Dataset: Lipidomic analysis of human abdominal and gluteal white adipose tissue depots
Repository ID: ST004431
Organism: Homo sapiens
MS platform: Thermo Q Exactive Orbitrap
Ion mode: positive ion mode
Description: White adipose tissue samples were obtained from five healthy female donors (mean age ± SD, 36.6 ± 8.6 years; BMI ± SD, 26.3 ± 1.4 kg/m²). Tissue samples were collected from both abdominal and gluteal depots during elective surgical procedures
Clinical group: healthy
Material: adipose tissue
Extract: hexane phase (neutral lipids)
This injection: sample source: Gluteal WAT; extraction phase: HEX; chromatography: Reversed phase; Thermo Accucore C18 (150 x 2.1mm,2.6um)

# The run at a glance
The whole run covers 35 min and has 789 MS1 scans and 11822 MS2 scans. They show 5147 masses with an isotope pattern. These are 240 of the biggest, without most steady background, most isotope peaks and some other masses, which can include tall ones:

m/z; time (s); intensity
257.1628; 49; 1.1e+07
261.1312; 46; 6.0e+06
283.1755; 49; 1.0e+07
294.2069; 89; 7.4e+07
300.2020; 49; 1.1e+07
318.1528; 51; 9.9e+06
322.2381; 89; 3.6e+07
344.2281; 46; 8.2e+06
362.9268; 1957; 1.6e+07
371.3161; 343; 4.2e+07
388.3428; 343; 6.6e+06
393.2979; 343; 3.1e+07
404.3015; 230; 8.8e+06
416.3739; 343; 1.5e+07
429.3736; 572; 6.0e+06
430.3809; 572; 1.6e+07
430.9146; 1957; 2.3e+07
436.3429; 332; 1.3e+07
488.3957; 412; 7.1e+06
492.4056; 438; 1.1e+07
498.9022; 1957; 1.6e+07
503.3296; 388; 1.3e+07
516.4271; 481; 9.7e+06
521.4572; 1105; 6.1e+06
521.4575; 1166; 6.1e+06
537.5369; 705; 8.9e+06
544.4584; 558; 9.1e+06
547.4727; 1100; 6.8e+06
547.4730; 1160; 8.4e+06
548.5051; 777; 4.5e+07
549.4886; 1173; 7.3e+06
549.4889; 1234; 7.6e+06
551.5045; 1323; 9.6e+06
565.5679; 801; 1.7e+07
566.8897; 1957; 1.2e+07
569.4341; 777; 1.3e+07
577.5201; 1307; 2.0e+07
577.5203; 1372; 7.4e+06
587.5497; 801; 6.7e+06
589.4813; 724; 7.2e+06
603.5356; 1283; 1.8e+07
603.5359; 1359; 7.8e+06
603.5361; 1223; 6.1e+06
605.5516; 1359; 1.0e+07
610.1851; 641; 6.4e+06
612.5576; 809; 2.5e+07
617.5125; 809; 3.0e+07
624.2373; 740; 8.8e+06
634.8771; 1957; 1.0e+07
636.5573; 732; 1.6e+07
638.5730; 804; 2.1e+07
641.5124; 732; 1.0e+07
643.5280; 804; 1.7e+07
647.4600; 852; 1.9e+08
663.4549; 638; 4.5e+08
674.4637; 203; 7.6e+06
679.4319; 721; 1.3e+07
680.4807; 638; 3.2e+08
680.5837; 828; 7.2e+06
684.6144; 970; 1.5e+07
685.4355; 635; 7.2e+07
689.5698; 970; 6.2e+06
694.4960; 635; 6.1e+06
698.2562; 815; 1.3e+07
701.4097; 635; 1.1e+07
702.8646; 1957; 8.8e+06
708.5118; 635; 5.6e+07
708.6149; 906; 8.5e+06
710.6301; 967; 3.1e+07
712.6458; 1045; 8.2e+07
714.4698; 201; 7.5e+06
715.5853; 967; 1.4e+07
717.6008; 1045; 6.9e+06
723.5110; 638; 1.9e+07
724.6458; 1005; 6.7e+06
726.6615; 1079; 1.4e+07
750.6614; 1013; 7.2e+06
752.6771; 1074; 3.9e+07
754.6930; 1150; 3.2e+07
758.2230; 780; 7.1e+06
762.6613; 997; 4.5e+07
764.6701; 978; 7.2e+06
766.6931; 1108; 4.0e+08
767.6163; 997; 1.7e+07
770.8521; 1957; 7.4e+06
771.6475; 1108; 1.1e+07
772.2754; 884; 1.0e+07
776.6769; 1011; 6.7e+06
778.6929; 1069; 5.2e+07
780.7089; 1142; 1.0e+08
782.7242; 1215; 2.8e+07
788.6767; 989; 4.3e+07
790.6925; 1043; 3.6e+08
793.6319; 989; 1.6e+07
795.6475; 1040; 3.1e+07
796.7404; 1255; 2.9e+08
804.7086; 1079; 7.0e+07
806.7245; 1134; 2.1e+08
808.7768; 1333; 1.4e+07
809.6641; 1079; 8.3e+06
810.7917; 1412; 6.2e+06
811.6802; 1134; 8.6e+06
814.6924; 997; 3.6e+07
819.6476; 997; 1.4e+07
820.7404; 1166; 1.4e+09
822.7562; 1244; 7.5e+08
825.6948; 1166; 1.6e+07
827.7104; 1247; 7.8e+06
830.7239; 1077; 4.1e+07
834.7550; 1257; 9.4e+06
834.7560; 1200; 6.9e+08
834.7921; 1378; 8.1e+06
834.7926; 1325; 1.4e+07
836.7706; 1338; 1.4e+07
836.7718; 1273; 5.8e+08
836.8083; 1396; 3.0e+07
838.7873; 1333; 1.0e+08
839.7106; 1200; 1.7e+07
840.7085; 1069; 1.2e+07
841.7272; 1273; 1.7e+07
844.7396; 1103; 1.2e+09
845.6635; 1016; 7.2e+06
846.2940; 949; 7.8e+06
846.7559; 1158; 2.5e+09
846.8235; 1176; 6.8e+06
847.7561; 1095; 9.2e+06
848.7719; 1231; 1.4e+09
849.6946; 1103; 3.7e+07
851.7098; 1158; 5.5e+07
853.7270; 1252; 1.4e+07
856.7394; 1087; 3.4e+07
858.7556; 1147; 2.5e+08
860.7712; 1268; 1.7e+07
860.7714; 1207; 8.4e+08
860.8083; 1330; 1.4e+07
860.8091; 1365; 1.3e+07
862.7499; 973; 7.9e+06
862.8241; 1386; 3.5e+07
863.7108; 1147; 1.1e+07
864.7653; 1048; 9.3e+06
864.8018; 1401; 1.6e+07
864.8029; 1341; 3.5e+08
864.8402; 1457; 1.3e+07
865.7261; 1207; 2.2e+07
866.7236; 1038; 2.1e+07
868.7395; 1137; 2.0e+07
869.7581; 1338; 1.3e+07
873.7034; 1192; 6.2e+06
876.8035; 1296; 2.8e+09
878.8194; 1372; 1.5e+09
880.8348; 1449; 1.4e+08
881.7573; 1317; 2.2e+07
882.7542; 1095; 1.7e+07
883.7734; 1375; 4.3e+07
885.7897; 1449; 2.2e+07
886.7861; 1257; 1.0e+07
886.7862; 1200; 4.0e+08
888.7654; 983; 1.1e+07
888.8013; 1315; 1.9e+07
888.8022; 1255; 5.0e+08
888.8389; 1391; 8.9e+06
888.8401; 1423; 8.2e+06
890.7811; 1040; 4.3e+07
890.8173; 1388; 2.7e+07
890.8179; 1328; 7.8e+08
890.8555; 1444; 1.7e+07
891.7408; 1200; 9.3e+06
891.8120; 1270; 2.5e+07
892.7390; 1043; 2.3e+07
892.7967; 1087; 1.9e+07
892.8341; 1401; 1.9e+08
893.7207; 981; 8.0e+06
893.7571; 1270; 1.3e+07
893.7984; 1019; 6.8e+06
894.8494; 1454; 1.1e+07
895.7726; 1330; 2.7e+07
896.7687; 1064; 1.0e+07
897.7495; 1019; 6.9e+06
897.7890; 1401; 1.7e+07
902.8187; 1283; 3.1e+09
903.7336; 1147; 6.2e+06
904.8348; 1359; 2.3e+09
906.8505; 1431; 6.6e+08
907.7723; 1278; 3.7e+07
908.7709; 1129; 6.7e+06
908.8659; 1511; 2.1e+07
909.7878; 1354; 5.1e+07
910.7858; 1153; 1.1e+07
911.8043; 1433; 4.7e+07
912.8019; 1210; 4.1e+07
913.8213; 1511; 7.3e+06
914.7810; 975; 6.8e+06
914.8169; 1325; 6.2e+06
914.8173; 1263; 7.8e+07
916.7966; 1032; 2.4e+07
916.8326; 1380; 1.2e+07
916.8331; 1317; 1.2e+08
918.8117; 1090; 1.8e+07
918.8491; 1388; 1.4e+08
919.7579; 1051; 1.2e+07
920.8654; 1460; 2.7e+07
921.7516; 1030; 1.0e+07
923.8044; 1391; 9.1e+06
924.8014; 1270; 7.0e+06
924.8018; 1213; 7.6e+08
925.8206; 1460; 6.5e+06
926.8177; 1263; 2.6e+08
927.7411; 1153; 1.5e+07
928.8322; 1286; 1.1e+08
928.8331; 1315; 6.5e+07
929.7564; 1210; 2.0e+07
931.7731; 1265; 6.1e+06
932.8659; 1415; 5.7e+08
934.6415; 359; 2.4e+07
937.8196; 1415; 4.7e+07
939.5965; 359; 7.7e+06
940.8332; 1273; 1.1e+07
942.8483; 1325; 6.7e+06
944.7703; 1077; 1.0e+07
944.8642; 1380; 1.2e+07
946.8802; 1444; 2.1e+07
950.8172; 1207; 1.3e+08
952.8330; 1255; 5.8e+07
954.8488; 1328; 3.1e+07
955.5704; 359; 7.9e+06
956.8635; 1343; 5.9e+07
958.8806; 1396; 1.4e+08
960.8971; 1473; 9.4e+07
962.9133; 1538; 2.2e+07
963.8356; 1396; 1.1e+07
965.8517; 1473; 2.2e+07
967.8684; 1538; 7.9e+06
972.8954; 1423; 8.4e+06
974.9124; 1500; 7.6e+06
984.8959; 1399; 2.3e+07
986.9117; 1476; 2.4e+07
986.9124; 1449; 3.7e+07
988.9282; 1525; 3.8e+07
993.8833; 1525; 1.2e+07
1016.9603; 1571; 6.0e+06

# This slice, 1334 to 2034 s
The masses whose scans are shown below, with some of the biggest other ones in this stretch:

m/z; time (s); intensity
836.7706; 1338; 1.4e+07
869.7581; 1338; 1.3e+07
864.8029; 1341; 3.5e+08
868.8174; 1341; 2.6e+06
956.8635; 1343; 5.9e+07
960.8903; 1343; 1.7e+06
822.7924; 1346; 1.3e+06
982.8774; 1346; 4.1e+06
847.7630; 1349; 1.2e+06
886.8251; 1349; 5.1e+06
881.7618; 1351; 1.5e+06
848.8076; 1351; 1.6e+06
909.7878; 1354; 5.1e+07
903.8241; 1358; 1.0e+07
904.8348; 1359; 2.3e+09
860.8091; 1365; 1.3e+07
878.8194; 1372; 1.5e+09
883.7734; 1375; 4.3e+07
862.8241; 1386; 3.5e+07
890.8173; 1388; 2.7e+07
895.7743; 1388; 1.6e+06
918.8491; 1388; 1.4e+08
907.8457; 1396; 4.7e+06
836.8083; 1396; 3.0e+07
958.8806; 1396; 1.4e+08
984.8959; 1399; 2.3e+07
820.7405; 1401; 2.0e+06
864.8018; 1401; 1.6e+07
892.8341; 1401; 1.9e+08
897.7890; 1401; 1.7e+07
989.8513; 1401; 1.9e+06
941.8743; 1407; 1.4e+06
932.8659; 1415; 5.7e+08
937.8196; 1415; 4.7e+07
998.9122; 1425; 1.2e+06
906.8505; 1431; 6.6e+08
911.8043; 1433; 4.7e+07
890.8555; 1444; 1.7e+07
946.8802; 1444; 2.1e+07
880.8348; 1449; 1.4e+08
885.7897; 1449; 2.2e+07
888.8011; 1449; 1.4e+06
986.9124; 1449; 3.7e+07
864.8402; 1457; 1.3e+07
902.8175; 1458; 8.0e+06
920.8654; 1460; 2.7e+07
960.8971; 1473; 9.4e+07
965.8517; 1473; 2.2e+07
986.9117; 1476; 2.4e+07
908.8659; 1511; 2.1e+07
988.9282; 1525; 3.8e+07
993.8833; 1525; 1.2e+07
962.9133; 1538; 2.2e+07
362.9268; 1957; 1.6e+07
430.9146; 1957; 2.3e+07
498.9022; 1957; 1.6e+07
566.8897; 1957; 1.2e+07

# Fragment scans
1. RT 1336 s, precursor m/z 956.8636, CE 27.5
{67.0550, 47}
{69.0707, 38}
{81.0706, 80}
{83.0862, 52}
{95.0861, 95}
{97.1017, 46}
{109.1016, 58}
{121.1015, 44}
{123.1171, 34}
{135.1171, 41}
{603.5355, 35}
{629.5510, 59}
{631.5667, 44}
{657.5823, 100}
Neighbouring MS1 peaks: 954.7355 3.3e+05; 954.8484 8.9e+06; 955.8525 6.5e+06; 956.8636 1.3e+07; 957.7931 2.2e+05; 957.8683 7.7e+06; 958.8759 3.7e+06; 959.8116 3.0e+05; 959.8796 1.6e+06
Level 3: TG 58:4 | C61H110O6 | [M+NH4]+.
Peak assignments: 603.5355: C39H71O4+; 109.1016: C8H13+; 97.1017: C7H13+; 95.0861: C7H11+; 83.0862: C6H11+; 81.0706: C6H9+; 69.0707: C5H9+; 67.0550: C5H7+

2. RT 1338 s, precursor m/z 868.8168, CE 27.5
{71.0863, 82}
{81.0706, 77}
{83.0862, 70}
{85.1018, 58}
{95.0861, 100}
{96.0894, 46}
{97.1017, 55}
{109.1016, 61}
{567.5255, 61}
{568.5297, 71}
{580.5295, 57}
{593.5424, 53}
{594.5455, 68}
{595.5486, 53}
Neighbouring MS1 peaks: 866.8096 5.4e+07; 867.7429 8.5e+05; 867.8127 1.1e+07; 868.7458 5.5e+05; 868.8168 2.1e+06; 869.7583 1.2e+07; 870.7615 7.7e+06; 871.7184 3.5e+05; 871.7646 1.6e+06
Ion formula probably C57H106NO4+. Another ion of the same compound would help confirm this.
Peak assignments: 595.5486: C41H71O2+; 109.1016: C8H13+; 97.1017: C7H13+; 95.0861: C7H11+; 85.1018: C6H13+; 83.0862: C6H11+; 81.0706: C6H9+; 71.0863: C5H11+

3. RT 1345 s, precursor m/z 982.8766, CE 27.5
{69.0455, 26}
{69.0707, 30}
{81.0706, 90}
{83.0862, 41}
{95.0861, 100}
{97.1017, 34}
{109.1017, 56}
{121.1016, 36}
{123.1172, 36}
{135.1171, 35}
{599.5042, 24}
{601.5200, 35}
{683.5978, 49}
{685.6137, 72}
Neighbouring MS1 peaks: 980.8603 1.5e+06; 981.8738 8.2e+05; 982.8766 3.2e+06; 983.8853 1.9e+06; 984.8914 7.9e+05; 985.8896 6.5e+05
Ion C63H116NO6+, likely [M+NH4]+ of C63H112O6; structure open. Class: Glycerolipids.
Peak assignments: 601.5200: C39H69O4+; 599.5042: C39H67O4+; 109.1017: C8H13+; 97.1017: C7H13+; 95.0861: C7H11+; 83.0862: C6H11+; 81.0706: C6H9+; 69.0707: C5H9+

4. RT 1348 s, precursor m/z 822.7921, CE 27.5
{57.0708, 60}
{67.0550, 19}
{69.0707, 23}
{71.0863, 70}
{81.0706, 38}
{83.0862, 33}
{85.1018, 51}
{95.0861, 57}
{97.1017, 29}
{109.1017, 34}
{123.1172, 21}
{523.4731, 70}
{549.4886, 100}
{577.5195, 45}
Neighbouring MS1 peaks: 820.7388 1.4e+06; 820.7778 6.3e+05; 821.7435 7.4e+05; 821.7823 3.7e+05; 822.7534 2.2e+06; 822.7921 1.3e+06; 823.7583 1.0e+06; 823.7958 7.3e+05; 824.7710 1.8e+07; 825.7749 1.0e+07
Ion formula probably C52H104NO5+. The spectrum may be mixed.
Peak assignments: 523.4731: C33H63O4+; 109.1017: C8H13+; 97.1017: C7H13+; 95.0861: C7H11+; 85.1018: C6H13+; 83.0862: C6H11+; 81.0706: C6H9+; 71.0863: C5H11+; 69.0707: C5H9+; 67.0550: C5H7+; 57.0708: C4H9+

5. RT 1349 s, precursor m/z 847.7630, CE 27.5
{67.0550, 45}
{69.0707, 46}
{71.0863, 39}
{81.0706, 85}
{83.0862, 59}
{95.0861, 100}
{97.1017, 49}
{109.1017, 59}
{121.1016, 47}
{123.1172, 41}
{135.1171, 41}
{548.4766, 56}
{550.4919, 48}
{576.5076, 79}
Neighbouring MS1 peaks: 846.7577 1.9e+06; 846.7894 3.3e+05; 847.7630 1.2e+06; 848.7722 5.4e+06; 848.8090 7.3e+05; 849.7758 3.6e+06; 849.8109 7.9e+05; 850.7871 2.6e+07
Ion formula probably C53H100NO6+.

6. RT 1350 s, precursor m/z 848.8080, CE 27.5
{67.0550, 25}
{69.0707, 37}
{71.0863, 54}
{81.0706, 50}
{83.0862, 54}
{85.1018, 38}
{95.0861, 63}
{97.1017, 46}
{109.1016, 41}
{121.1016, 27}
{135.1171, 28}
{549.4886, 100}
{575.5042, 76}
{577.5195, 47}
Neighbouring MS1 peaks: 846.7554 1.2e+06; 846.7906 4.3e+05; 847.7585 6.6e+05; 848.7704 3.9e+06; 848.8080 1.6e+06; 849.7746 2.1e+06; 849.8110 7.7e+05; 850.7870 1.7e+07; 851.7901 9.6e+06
Ion formula probably C54H106NO5+. The spectrum may be mixed.
Peak assignments: 549.4886: C35H65O4+; 109.1016: C8H13+; 97.1017: C7H13+; 95.0861: C7H11+; 85.1018: C6H13+; 83.0862: C6H11+; 81.0706: C6H9+; 71.0863: C5H11+; 69.0707: C5H9+; 67.0550: C5H7+

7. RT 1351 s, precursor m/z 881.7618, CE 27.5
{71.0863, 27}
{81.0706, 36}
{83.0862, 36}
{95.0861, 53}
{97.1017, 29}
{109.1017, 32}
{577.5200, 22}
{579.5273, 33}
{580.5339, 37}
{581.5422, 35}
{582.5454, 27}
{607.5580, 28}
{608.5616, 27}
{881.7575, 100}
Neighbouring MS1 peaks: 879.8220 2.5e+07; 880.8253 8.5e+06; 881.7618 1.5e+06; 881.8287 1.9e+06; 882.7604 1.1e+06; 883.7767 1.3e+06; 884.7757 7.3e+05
Ion C55H102NaO6+, likely [M+Na]+ of C55H102O6; structure open. Class: Glycerolipids. The spectrum may be mixed.
Peak assignments: 881.7575: C55H102NaO6+ precursor; 109.1017: C8H13+; 97.1017: C7H13+; 95.0861: C7H11+; 83.0862: C6H11+; 81.0706: C6H9+; 71.0863: C5H11+

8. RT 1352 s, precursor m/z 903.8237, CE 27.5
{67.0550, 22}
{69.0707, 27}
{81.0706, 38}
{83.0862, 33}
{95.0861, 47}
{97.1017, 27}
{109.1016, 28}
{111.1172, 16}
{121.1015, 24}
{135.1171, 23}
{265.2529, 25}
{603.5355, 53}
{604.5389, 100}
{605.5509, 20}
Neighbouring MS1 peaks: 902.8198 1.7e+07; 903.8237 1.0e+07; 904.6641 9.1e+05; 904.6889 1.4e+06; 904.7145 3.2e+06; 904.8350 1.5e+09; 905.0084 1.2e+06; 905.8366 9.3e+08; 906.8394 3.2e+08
Ion formula probably C57H108NO6+. What was isolated is the M+1 isotope of that ion.

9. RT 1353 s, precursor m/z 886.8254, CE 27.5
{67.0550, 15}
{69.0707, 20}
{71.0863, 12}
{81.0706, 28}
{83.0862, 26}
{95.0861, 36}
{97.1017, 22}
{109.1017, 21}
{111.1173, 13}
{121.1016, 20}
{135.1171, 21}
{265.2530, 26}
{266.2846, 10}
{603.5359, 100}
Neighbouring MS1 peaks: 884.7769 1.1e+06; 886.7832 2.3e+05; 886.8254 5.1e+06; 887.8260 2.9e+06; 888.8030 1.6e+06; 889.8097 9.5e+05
The ion is C57H108NO5+. Another ion of the same compound would help confirm this.
Peak assignments: 603.5359: C39H71O4+; 266.2846: C18H36N+; 265.2530: C18H33O+; 111.1173: C8H15+; 109.1017: C8H13+; 97.1017: C7H13+; 95.0861: C7H11+; 83.0862: C6H11+; 81.0706: C6H9+; 71.0863: C5H11+; 69.0707: C5H9+; 67.0550: C5H7+

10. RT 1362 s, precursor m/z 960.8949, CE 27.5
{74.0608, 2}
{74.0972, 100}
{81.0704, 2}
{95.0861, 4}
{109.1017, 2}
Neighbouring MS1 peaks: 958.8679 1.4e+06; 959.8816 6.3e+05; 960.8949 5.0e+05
The ion is C61H118NO6+.

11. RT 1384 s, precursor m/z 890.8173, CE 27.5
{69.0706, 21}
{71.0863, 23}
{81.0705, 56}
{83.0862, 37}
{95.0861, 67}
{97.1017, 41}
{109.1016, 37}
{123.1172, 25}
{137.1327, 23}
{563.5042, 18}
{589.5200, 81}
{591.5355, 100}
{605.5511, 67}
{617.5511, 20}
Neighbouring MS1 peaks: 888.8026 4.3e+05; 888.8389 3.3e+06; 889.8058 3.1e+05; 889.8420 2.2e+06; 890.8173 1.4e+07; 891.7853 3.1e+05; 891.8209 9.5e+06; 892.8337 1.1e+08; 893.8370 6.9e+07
[M+NH4]+ of TG 53:2, C56H104O6 (rule-based lipid annotation).
Peak assignments: 617.5511: C40H73O4+; 605.5511: C39H73O4+; 591.5355: C38H71O4+; 589.5200: C38H69O4+; 563.5042: C36H67O4+; 109.1016: C8H13+; 97.1017: C7H13+; 95.0861: C7H11+; 83.0862: C6H11+; 81.0705: C6H9+; 71.0863: C5H11+; 69.0706: C5H9+

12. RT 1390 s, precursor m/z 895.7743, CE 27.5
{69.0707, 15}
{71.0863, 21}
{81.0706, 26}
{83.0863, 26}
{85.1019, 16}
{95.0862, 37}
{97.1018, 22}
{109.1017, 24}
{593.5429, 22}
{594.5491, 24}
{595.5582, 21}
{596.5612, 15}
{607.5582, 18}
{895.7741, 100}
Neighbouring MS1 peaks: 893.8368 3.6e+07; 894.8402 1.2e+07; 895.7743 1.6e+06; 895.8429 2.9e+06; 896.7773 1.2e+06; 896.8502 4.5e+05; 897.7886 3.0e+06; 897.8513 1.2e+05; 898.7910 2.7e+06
Comes out with scan 11, and together they fit one molecule, C56H104O6, as [M+NH4]+ there and [M+Na]+ here. That would make the ion C56H104NaO6+.
Peak assignments: 895.7741: C56H104NaO6+ precursor; 109.1017: C8H13+; 97.1018: C7H13+; 95.0862: C7H11+; 85.1019: C6H13+; 83.0863: C6H11+; 81.0706: C6H9+; 71.0863: C5H11+; 69.0707: C5H9+

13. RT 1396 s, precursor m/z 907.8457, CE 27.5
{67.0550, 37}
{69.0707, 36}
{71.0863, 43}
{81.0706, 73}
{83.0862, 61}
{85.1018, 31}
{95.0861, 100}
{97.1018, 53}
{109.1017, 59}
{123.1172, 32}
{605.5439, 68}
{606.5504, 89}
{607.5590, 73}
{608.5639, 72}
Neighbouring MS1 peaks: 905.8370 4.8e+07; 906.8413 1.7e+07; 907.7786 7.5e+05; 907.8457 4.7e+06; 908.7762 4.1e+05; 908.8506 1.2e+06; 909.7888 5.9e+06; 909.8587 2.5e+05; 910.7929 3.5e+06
The ion is C56H111N2O6+. Another ion of the same compound would help confirm this.
Peak assignments: 608.5639: C38H74NO4+; 606.5504: C38H72NO4+; 109.1017: C8H13+; 97.1018: C7H13+; 95.0861: C7H11+; 85.1018: C6H13+; 83.0862: C6H11+; 81.0706: C6H9+; 71.0863: C5H11+; 69.0707: C5H9+; 67.0550: C5H7+

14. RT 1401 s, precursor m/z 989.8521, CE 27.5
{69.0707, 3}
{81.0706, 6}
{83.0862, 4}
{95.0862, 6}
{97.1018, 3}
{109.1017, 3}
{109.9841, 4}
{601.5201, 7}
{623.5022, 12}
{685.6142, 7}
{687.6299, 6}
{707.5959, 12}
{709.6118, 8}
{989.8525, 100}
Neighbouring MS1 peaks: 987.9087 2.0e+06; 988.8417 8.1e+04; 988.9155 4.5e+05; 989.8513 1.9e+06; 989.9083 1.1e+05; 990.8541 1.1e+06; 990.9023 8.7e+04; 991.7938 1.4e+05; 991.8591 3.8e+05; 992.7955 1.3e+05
Ion C63H114NaO6+, likely [M+Na]+ of C63H114O6; structure open.
Peak assignments: 989.8525: C63H114NaO6+ precursor; 709.6118: C45H82NaO4+; 707.5959: C45H80NaO4+; 623.5022: C39H68NaO4+; 109.1017: C8H13+; 97.1018: C7H13+; 95.0862: C7H11+; 83.0862: C6H11+; 81.0706: C6H9+; 69.0707: C5H9+

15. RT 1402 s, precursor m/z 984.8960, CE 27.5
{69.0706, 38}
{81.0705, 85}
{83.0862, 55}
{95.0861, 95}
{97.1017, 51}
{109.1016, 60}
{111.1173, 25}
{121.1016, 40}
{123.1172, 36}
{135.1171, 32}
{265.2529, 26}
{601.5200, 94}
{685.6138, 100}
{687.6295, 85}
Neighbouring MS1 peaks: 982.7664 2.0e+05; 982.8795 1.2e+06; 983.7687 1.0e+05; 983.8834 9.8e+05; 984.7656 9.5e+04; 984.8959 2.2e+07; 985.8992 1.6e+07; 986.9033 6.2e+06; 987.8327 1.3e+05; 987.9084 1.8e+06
Appears at about the same time as scan 14, and together they fit one molecule, C63H114O6, as [M+Na]+ there and [M+NH4]+ here. [M+NH4]+ of TG 60:4, C63H114O6 (rule-based lipid annotation).
Peak assignments: 687.6295: C45H83O4+; 685.6138: C45H81O4+; 601.5200: C39H69O4+; 265.2529: C18H33O+; 111.1173: C8H15+; 109.1016: C8H13+; 97.1017: C7H13+; 95.0861: C7H11+; 83.0862: C6H11+; 81.0705: C6H9+; 69.0706: C5H9+

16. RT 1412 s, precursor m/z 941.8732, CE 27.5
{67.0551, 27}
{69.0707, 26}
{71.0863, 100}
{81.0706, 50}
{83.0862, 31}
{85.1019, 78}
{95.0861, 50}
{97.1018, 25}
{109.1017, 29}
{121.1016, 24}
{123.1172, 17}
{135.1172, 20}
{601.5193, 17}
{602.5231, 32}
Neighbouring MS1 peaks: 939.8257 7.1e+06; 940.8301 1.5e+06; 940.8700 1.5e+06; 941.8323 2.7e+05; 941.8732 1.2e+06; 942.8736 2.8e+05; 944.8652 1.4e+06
Low-mass fragments fit 109.1017 C8H13+, 97.1018 C7H13+, 95.0861 C7H11+, 85.1019 C6H13+, 83.0862 C6H11+, 81.0706 C6H9+, 71.0863 C5H11+, 69.0707 C5H9+, 67.0551 C5H7+.

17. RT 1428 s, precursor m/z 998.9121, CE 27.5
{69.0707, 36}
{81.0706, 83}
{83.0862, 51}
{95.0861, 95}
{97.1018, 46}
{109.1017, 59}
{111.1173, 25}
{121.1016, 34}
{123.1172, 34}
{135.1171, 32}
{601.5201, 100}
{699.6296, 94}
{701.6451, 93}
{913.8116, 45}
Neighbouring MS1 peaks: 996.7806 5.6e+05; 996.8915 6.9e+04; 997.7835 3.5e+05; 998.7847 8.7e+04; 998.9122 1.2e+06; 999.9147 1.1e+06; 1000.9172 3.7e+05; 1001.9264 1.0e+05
The ion is C64H120NO6+.
Peak assignments: 913.8116: C58H107NO6+•; 701.6451: C46H85O4+; 699.6296: C46H83O4+; 601.5201: C39H69O4+; 111.1173: C8H15+; 109.1017: C8H13+; 97.1018: C7H13+; 95.0861: C7H11+; 83.0862: C6H11+; 81.0706: C6H9+; 69.0707: C5H9+

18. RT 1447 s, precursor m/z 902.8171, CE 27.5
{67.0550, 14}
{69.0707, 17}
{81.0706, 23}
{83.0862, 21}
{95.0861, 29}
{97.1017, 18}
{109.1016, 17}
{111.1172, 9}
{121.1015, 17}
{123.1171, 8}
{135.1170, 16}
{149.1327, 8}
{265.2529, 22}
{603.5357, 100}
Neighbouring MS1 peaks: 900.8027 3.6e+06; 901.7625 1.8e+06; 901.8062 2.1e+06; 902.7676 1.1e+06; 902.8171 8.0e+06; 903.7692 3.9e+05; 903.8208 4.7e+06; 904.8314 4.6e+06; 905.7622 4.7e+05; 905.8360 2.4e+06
The ion is C55H109NNaO6+. Another ion of the same compound would help confirm this.
Peak assignments: 603.5357: C37H72NaO4+; 265.2529: C18H33O+; 111.1172: C8H15+; 109.1016: C8H13+; 97.1017: C7H13+; 95.0861: C7H11+; 83.0862: C6H11+; 81.0706: C6H9+; 69.0707: C5H9+; 67.0550: C5H7+

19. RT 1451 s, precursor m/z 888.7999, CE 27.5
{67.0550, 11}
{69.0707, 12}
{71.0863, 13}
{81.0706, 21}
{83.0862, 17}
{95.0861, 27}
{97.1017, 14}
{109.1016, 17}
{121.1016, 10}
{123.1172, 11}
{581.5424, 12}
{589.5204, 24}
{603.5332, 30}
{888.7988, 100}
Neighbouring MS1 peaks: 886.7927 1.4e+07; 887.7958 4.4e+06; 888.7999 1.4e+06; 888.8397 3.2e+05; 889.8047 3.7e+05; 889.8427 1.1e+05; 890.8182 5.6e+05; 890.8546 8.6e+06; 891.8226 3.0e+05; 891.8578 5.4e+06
Formula only (level 4): ion C56H106NO6+; adduct uncertain.
Peak assignments: 888.7988: C56H106NO6+ precursor; 589.5204: C38H69O4+; 109.1016: C8H13+; 97.1017: C7H13+; 95.0861: C7H11+; 83.0862: C6H11+; 81.0706: C6H9+; 71.0863: C5H11+; 69.0707: C5H9+; 67.0550: C5H7+

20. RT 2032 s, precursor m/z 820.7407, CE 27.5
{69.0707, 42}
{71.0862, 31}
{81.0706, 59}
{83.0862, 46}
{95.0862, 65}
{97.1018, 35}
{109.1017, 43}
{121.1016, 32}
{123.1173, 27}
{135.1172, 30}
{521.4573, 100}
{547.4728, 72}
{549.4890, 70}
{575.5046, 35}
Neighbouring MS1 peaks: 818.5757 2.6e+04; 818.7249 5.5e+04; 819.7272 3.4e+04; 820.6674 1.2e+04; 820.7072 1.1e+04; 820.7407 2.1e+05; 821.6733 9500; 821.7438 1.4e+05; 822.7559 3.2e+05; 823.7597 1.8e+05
[M+NH4]+ of TG 48:2, C51H94O6 (rule-based lipid annotation).
Peak assignments: 575.5046: C37H67O4+; 549.4890: C35H65O4+; 547.4728: C35H63O4+; 521.4573: C33H61O4+; 109.1017: C8H13+; 97.1018: C7H13+; 95.0862: C7H11+; 83.0862: C6H11+; 81.0706: C6H9+; 71.0862: C5H11+; 69.0707: C5H9+

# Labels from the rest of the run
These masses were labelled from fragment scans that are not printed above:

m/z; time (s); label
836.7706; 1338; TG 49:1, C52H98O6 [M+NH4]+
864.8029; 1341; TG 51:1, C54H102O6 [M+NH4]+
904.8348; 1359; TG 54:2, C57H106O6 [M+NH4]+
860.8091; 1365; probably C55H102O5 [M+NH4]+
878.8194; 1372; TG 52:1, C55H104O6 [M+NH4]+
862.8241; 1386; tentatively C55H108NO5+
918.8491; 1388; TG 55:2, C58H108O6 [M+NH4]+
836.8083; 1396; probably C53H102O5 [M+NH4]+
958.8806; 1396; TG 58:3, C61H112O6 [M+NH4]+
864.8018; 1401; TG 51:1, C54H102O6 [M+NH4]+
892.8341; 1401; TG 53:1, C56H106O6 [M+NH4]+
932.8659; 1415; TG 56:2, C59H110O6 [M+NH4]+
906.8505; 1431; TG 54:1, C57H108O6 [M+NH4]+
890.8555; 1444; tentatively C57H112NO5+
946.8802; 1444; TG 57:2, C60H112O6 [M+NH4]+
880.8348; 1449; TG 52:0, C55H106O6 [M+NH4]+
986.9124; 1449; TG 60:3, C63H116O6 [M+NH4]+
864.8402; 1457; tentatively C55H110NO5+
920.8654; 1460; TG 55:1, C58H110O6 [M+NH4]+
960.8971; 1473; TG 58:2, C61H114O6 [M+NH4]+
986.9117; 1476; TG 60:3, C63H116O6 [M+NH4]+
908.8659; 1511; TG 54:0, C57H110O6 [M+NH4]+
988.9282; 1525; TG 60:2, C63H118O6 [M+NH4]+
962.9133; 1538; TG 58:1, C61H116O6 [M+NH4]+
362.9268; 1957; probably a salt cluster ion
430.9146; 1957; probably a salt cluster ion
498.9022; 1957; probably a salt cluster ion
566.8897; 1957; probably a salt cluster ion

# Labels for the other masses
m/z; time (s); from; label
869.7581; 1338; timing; probably [M+Na]+ of the molecule that gives 864.8029 (TG 51:1)
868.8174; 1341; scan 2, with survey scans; probably an isotope peak of 864.8029, and not the ion that its scan alone suggests
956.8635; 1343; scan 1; TG 58:4, C61H110O6 [M+NH4]+
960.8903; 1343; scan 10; C61H118NO6+
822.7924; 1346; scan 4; tentatively C52H104NO5+ (the spectrum may be mixed)
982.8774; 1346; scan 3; probably C63H112O6 [M+NH4]+
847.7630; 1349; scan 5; perhaps an isotope peak of C53H100NO6+
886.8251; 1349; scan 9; probably C57H108NO5+
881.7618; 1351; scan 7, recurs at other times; probably C55H102O6 [M+Na]+ (the spectrum may be mixed) (perhaps background, or a peak's tail)
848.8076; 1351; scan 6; tentatively C54H106NO5+ (the spectrum may be mixed)
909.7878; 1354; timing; probably [M+Na]+ of the molecule that gives 904.8348 (TG 54:2)
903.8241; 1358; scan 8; perhaps an isotope peak of C57H108NO6+
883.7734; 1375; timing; probably [M+Na]+ of the molecule that gives 878.8194 (TG 52:1)
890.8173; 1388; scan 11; TG 53:2, C56H104O6 [M+NH4]+
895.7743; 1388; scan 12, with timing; probably [M+Na]+ of the molecule that gives 890.8173 (TG 53:2)
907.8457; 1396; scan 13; probably C56H111N2O6+
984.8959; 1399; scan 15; TG 60:4, C63H114O6 [M+NH4]+
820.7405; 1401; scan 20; TG 48:2, C51H94O6 [M+NH4]+
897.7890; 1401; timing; probably [M+Na]+ of the molecule that gives 892.8341 (TG 53:1)
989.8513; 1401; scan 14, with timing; probably [M+Na]+ of the molecule that gives 984.8959 (TG 60:4)
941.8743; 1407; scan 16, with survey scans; probably an isotope peak of 940.8697
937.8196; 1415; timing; probably [M+Na]+ of the molecule that gives 932.8659 (TG 56:2)
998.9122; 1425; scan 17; C64H120NO6+
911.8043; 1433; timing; probably [M+Na]+ of the molecule that gives 906.8505 (TG 54:1)
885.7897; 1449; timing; probably [M+Na]+ of the molecule that gives 880.8348 (TG 52:0)
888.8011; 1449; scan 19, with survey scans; probably an isotope peak of 885.7897, and not the ion that its scan alone suggests
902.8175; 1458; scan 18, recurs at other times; probably C55H109NNaO6+ (perhaps background, or a peak's tail)
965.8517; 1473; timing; probably [M+Na]+ of the molecule that gives 960.8971 (TG 58:2)
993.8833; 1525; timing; probably [M+Na]+ of the molecule that gives 988.9282 (TG 60:2)

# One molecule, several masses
- At 1341 s, 2 masses probably come from one molecule, TG 51:1 (C54H102O6): 864.8029 [M+NH4]+ and 869.7581 [M+Na]+.
- At 1359 s, 2 masses probably come from one molecule, TG 54:2 (C57H106O6): 904.8348 [M+NH4]+ and 909.7878 [M+Na]+.
- At 1372 s, 2 masses probably come from one molecule, TG 52:1 (C55H104O6): 878.8194 [M+NH4]+ and 883.7734 [M+Na]+.
- At 1388 s, 2 masses probably come from one molecule, TG 53:2 (C56H104O6): 890.8173 [M+NH4]+ and 895.7743 [M+Na]+.
- At 1399 s, 2 masses probably come from one molecule, TG 60:4 (C63H114O6): 984.8959 [M+NH4]+ and 989.8513 [M+Na]+.
- At 1401 s, 2 masses probably come from one molecule, TG 53:1 (C56H106O6): 892.8341 [M+NH4]+ and 897.7890 [M+Na]+.
- At 1415 s, 2 masses probably come from one molecule, TG 56:2 (C59H110O6): 932.8659 [M+NH4]+ and 937.8196 [M+Na]+.
- At 1431 s, 2 masses probably come from one molecule, TG 54:1 (C57H108O6): 906.8505 [M+NH4]+ and 911.8043 [M+Na]+.
- At 1449 s, 2 masses probably come from one molecule, TG 52:0 (C55H106O6): 880.8348 [M+NH4]+ and 885.7897 [M+Na]+.
- At 1473 s, 2 masses probably come from one molecule, TG 58:2 (C61H114O6): 960.8971 [M+NH4]+ and 965.8517 [M+Na]+.
- At 1525 s, 2 masses probably come from one molecule, TG 60:2 (C63H118O6): 988.9282 [M+NH4]+ and 993.8833 [M+Na]+.